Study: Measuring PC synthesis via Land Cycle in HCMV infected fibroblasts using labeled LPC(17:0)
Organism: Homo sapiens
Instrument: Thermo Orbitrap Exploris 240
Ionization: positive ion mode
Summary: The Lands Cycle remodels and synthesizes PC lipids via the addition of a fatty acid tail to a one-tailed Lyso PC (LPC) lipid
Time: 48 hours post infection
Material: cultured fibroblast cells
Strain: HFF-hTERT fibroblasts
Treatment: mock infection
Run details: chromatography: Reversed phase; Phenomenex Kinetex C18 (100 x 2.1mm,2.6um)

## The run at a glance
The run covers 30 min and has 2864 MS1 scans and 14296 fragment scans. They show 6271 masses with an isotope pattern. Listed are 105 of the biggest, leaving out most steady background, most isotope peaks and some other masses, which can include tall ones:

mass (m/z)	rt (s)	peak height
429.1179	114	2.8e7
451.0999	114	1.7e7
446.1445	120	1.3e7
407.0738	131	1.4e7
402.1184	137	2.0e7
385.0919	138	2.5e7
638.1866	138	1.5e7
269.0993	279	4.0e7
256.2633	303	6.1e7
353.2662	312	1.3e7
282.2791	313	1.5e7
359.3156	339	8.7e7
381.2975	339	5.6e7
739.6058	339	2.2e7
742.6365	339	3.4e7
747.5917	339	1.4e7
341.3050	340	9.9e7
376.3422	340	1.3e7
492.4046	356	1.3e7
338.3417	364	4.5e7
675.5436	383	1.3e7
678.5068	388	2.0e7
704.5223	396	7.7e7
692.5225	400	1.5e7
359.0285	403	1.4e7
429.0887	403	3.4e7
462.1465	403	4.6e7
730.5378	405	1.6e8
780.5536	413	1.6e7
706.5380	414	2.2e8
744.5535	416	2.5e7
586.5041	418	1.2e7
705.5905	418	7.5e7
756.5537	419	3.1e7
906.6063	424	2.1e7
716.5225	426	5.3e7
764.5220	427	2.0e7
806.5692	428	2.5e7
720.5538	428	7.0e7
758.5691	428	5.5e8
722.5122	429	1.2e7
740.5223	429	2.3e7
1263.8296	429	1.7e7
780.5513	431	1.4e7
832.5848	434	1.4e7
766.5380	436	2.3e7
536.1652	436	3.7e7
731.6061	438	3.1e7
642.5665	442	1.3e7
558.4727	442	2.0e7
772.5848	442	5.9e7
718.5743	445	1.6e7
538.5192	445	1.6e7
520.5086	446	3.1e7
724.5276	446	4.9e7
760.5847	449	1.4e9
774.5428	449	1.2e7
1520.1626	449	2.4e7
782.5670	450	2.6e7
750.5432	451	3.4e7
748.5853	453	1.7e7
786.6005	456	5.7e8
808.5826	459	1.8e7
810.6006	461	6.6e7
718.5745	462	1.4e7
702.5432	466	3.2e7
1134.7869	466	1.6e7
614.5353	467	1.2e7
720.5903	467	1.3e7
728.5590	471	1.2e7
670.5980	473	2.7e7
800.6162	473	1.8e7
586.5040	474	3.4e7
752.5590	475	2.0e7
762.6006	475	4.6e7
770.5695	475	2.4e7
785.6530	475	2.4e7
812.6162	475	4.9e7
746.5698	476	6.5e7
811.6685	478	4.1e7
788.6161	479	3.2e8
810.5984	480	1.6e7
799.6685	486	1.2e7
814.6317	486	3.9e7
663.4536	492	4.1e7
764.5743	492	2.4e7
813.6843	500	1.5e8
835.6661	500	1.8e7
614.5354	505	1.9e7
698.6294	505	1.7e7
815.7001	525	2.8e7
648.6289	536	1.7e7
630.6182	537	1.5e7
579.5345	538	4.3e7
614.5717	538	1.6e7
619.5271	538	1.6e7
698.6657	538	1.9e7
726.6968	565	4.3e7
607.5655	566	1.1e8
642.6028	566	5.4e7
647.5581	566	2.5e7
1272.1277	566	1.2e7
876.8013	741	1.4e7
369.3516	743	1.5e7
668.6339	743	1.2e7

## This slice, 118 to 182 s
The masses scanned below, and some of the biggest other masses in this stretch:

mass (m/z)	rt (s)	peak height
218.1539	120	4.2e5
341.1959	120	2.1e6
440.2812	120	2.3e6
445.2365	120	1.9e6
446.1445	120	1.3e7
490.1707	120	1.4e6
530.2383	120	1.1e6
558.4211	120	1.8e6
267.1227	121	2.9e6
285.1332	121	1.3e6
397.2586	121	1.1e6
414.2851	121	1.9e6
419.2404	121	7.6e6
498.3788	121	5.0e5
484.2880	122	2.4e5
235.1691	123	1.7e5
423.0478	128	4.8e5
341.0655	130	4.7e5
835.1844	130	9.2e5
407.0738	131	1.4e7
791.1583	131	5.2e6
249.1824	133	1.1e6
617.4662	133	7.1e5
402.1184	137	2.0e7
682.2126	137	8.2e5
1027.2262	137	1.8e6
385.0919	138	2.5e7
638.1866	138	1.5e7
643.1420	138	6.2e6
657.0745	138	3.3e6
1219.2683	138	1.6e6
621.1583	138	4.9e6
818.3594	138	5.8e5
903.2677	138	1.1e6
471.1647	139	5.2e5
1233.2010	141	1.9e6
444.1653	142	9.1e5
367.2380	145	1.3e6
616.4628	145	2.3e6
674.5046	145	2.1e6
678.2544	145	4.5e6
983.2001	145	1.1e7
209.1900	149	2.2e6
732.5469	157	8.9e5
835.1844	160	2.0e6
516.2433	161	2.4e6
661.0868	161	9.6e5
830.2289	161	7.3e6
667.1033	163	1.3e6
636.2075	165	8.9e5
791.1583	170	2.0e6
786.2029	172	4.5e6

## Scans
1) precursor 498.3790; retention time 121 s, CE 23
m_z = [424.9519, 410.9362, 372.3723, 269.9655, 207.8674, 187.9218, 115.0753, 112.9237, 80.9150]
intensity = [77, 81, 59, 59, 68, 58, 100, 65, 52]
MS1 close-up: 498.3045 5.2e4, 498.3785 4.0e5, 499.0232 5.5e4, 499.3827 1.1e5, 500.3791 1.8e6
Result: Ion formula probably C28H52NO6+. Some main peaks are unassigned, so the spectrum may be mixed.

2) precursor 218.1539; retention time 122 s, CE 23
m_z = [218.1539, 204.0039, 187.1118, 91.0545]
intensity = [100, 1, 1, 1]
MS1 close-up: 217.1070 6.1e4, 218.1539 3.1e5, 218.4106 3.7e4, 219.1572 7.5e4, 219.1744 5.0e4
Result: Ion formula C14H20NO+; adduct and structure open. Confidence 0.98.
Fragment ions: 91.0545 C7H7+; 187.1118 C13H15O+ (CH5N lost); 218.1539 precursor

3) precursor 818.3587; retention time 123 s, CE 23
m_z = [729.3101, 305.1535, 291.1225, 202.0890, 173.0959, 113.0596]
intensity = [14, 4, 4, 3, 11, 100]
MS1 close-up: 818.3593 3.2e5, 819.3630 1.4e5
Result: Ion formula probably C41H56NO16+. Confidence 0.57.
Fragment ions: 113.0596 C6H9O2+; 173.0959 C12H13O+; 291.1225 C16H19O5+; 305.1535 C21H21O2+; 729.3101 C38H49O14+ (C3H7NO2 lost)

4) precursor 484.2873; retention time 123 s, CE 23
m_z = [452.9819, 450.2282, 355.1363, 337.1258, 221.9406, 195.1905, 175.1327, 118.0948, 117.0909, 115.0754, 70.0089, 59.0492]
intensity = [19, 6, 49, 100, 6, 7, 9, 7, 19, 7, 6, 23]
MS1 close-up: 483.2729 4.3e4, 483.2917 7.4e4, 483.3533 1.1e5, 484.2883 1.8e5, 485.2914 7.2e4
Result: No annotation.

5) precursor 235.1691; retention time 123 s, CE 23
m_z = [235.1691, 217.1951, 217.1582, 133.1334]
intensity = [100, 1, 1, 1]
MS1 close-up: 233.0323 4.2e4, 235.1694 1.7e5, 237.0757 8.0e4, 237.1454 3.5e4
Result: Ion formula C15H23O2+; adduct and structure open.

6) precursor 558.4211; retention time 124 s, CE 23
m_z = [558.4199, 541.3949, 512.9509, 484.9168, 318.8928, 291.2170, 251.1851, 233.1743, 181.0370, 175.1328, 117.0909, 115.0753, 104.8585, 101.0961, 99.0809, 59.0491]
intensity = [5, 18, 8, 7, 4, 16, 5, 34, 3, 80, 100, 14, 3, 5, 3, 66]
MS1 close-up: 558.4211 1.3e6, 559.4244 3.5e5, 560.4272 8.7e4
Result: Likely PPG (9), CC(O)COC(C)COC(C)COC(C)COC(C)COC(C)COC(C)COC(C)COC(C)CO (C27H56O10, [M+NH4]+). Confidence 0.87. Likely class: Organooxygen compounds.
Possible structures for C27H56O10 [M+NH4]+ (probability): PPG (9), CC(O)COC(C)COC(C)COC(C)COC(C)COC(C)COC(C)COC(C)COC(C)CO (87%); other (13%)
Fragment ions: 59.0491 C3H7O+; 101.0961 C6H13O+; 115.0753 C6H11O2+; 117.0909 C6H13O2+; 175.1328 C9H19O3+; 233.1743 C12H25O4+; 251.1851 C12H27O5+; 291.2170 C15H31O5+; 541.3949 C27H57O10+ (NH3 lost); 558.4199 precursor

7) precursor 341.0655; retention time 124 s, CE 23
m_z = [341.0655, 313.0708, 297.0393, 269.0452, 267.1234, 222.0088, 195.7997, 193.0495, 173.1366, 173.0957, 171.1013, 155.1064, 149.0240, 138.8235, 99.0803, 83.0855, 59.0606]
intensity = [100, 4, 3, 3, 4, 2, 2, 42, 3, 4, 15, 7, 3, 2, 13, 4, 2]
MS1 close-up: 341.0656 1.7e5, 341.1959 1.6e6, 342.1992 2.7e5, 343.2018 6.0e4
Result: Ion formula probably C18H13O7+. This scan alone may not settle the call. Confidence 0.70. The spectrum may be mixed.
Possible structures for C18H14O8 [M+H-H2O]+ (probability): O=C(O)c1ccccc1C(=O)OCCOC(=O)c1ccccc1C(=O)O (13%); other (87%)
Fragment ions: 149.0240 C8H5O3+; 193.0495 C10H9O4+; 269.0452 C15H9O5+ (C3H4O2 lost); 297.0393 C16H9O6+ (C2H4O lost); 313.0708 C17H13O6+ (CO lost); 341.0655 precursor

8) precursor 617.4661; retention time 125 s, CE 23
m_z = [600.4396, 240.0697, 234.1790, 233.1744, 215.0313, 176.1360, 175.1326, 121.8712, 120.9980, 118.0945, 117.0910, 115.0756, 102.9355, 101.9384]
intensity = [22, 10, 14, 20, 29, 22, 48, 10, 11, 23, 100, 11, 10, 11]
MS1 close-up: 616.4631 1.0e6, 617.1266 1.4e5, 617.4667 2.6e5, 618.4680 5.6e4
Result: Likely PPG (10), CC(O)COC(C)COC(C)COC(C)COC(C)COC(C)COC(C)COC(C)COC(C)COC(C)CO or a close isomer (C30H62O11, [M+NH4]+). Confidence 0.83. Likely class: Organooxygen compounds. The selected precursor is its M+1 isotope peak.

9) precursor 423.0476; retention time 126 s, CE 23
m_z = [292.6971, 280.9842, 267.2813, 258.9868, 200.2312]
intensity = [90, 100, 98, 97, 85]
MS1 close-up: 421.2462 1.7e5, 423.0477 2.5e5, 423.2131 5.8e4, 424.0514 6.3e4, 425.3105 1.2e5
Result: Ion formula probably C20H16KO8+. Another ion of the same compound would help confirm this.

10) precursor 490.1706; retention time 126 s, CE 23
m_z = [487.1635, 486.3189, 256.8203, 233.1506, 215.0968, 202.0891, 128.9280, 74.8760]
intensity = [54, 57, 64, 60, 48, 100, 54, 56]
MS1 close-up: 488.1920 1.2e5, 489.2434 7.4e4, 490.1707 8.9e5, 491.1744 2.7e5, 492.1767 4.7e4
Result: Ion formula probably C24H28NO10+. Another ion of the same compound would help confirm this.

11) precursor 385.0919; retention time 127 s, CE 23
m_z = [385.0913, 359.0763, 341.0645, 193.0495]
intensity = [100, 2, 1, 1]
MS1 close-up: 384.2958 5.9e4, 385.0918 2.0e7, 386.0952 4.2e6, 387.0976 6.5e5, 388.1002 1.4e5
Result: [M+H]+ of C20H16O8; best candidate, uncertain: O=C1OCCOC(=O)c2ccc(cc2)C(=O)OCCOC(=O)c2ccc1cc2. Confidence 0.63.
Possible structures for C20H16O8 [M+H]+ (probability): O=C1OCCOC(=O)c2ccc(cc2)C(=O)OCCOC(=O)c2ccc1cc2 (63%); O=C1OCCOC(=O)c2cccc(c2)C(=O)OCCOC(=O)c2cccc1c2 (5%); other (32%)
Fragment ions: 193.0495 C10H9O4+; 341.0645 C18H13O7+ (C2H4O lost); 359.0763 C18H15O8+ (C2H2 lost); 385.0913 precursor

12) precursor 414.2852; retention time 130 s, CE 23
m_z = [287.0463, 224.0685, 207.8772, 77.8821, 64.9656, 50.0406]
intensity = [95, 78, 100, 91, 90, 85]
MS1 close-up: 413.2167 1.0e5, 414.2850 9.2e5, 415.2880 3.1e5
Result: Ion formula probably C22H40NO6+. Another ion of the same compound would help confirm this. Some main peaks are unassigned, so the spectrum may be mixed.

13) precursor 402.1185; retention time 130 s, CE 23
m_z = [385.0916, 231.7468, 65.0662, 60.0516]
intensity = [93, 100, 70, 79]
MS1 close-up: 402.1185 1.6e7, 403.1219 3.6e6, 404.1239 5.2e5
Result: Ion formula probably C20H20NO8+. Another ion of the same compound would help confirm this. Some main peaks are unassigned, so the spectrum may be mixed.

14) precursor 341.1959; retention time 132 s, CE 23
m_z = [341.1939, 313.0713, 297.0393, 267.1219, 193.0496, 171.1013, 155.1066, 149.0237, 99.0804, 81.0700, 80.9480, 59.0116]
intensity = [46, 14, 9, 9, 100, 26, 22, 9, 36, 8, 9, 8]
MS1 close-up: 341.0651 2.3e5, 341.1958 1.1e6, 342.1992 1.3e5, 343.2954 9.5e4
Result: Ion formula probably C18H29O6+. Another ion of the same compound would help confirm this.

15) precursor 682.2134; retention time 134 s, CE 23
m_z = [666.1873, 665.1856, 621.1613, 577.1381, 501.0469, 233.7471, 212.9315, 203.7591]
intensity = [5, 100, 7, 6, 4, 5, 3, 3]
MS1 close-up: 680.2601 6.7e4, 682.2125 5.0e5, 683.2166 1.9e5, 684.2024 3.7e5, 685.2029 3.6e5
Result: Tentative formulas, best first: C29H41NNaO14S+, score 0.58; C34H36NO14+, score 0.42. If right, neutral C29H41NO14S, [M+Na]+. Under C29H41NNaO14S+: assigned product ions: 665.1856 C29H38NaO14S+, 621.1613 C27H34NaO13S+, 577.1381 C27H29O12S+. Losses from the precursor: NH3 to 665.1856.

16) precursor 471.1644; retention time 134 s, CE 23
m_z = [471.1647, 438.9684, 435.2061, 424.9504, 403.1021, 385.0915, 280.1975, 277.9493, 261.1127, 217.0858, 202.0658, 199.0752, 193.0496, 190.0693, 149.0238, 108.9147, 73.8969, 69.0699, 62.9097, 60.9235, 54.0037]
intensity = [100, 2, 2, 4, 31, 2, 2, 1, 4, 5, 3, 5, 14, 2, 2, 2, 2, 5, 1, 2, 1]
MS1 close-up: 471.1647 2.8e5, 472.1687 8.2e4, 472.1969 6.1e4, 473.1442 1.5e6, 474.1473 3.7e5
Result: Losses from the precursor: C5H8 to 403.1021.

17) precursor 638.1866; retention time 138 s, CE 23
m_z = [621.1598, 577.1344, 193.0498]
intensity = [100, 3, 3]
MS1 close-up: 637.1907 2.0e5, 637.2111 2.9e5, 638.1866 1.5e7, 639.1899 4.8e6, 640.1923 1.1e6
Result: Ion formula probably C32H32NO13+. Confidence 0.52.
Fragment ions: 621.1598 C32H29O13+ (NH3 lost)

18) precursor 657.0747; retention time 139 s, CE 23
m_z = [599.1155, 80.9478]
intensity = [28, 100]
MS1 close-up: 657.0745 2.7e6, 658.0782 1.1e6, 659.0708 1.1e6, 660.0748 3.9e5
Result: Likely inorganic or metal-containing ion. This scan alone may not settle the call. Confidence 0.78.

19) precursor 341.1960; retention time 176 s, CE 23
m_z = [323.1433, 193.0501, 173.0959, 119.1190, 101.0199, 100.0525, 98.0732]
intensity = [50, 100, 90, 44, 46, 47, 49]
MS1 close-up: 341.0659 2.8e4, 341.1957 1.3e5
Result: Ion formula probably C18H29O6+. Another ion of the same compound would help confirm this.

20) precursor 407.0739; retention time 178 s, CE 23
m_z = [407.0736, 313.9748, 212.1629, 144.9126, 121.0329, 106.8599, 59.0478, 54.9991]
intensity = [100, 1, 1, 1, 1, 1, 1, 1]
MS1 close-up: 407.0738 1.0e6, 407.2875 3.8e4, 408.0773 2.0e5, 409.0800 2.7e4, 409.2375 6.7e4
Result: Ion formula probably C20H16NaO8+. This scan alone may not settle the call.

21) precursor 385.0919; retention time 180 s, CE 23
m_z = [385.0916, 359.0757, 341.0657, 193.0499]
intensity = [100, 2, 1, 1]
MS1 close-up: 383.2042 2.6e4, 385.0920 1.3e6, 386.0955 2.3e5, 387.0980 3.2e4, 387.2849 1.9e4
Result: This mass peaks at the same time as that of scan 13, which has this ion among its fragments, so it may be a piece formed before the scan. Going by this scan only: [M+H]+ of C20H16O8; best candidate, uncertain: O=C1OCCOC(=O)c2ccc(cc2)C(=O)OCCOC(=O)c2ccc1cc2. Confidence 0.63.
Possible structures for C20H16O8 [M+H]+ (probability): O=C1OCCOC(=O)c2ccc(cc2)C(=O)OCCOC(=O)c2ccc1cc2 (63%); O=C1OCCOC(=O)c2cccc(c2)C(=O)OCCOC(=O)c2cccc1c2 (5%); other (32%)
Fragment ions: 193.0499 C10H9O4+; 341.0657 C18H13O7+ (C2H4O lost); 359.0757 C18H15O8+ (C2H2 lost); 385.0916 precursor

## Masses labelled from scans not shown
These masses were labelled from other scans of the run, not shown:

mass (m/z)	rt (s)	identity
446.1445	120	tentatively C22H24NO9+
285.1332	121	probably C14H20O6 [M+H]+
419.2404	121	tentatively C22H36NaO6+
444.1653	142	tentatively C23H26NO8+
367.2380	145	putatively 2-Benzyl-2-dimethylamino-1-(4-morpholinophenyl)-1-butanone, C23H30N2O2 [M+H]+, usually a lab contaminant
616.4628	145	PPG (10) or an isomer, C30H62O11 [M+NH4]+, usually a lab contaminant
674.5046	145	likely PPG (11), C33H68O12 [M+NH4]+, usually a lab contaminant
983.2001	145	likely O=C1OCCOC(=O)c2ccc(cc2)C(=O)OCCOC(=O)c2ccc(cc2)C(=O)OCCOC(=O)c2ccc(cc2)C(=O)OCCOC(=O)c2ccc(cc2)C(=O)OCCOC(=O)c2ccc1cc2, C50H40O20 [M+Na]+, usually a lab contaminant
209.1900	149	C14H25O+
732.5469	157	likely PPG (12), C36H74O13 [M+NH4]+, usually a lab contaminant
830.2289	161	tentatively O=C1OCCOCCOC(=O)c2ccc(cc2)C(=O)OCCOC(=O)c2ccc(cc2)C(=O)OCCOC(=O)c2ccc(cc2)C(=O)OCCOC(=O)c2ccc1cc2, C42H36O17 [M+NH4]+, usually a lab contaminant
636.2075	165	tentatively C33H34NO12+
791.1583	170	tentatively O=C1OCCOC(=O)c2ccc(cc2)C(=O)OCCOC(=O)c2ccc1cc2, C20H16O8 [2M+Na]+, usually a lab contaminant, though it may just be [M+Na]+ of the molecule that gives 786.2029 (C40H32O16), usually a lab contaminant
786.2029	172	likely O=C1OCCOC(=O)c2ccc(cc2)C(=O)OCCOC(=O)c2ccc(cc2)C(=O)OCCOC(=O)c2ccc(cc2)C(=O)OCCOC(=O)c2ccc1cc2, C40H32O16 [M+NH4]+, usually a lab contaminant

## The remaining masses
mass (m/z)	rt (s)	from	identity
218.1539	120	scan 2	C14H20NO+
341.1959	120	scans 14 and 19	tentatively C18H29O6+
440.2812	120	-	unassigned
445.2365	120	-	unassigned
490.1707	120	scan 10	tentatively C24H28NO10+
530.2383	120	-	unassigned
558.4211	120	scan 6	likely PPG (9), C27H56O10 [M+NH4]+, usually a lab contaminant
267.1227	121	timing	probably [M+H-H2O]+ of the molecule that gives 285.1332 (C14H20O6)
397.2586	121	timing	probably [M+H]+ of the molecule that gives 419.2404 (tentatively C22H36O6)
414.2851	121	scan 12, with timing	probably [M+NH4]+ of the molecule that gives 419.2404 (tentatively C22H36O6)
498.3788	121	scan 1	tentatively C28H52NO6+ (the spectrum may be mixed)
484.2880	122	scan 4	unassigned
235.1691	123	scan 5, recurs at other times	probably C15H23O2+ (perhaps background, or a peak's tail)
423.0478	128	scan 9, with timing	probably [M+K]+ of the molecule that gives 407.0738 (tentatively C20H16O8)
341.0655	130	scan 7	tentatively C18H13O7+ (the spectrum may be mixed)
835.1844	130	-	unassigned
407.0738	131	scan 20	tentatively C20H16NaO8+, which with 423.0478 and 791.1583 fits [M+Na]+ of C20H16O8
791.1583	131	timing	probably [2M+Na]+ of the molecule that gives 407.0738 (tentatively C20H16O8)
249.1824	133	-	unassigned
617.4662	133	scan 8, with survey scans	probably an isotope peak of 616.4628
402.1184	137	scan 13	tentatively C20H20NO8+ (the spectrum may be mixed)
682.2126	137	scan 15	unassigned
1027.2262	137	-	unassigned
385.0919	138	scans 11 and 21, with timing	tentatively O=C1OCCOC(=O)c2ccc(cc2)C(=O)OCCOC(=O)c2ccc1cc2, C20H16O8 [M+H]+, usually a lab contaminant, though it may just be an in-source fragment of the molecule that gives 402.1184 (tentatively C20H20NO8+)
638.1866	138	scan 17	tentatively C32H32NO13+, which with 621.1583 and 643.1420 fits [M+NH4]+ of C32H28O13
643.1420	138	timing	probably [M+Na]+ of the molecule that gives 638.1866 (tentatively C32H28O13)
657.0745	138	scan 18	probably an inorganic or metal-containing ion
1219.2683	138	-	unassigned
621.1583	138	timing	probably [M+H]+ of the molecule that gives 638.1866 (tentatively C32H28O13)
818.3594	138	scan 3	tentatively C41H56NO16+
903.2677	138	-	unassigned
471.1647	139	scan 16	unassigned
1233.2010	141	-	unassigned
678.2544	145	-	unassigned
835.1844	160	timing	probably [M+Na]+ of the molecule that gives 830.2289 (C42H36O17), usually a lab contaminant
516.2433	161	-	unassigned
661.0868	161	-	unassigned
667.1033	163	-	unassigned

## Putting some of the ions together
- At 121 s, 2 masses probably come from one molecule, C14H20O6: 285.1332 [M+H]+ and 267.1227 [M+H-H2O]+.
- At 121 s, 3 masses probably come from one molecule, C22H36O6: 419.2404 [M+Na]+, 397.2586 [M+H]+ and 414.2851 [M+NH4]+.
- At 131 s, 3 masses probably come from one molecule, C20H16O8: 407.0738 [M+Na]+, 423.0478 [M+K]+ and 791.1583 [2M+Na]+.
- At 138 s, 3 masses probably come from one molecule, C32H28O13: 638.1866 [M+NH4]+, 621.1583 [M+H]+ and 643.1420 [M+Na]+.
- At 161 s, 2 masses probably come from one molecule, tentatively O=C1OCCOCCOC(=O)c2ccc(cc2)C(=O)OCCOC(=O)c2ccc(cc2)C(=O)OCCOC(=O)c2ccc(cc2)C(=O)OCCOC(=O)c2ccc1cc2 (C42H36O17), usually a lab contaminant: 830.2289 [M+NH4]+ and 835.1844 [M+Na]+.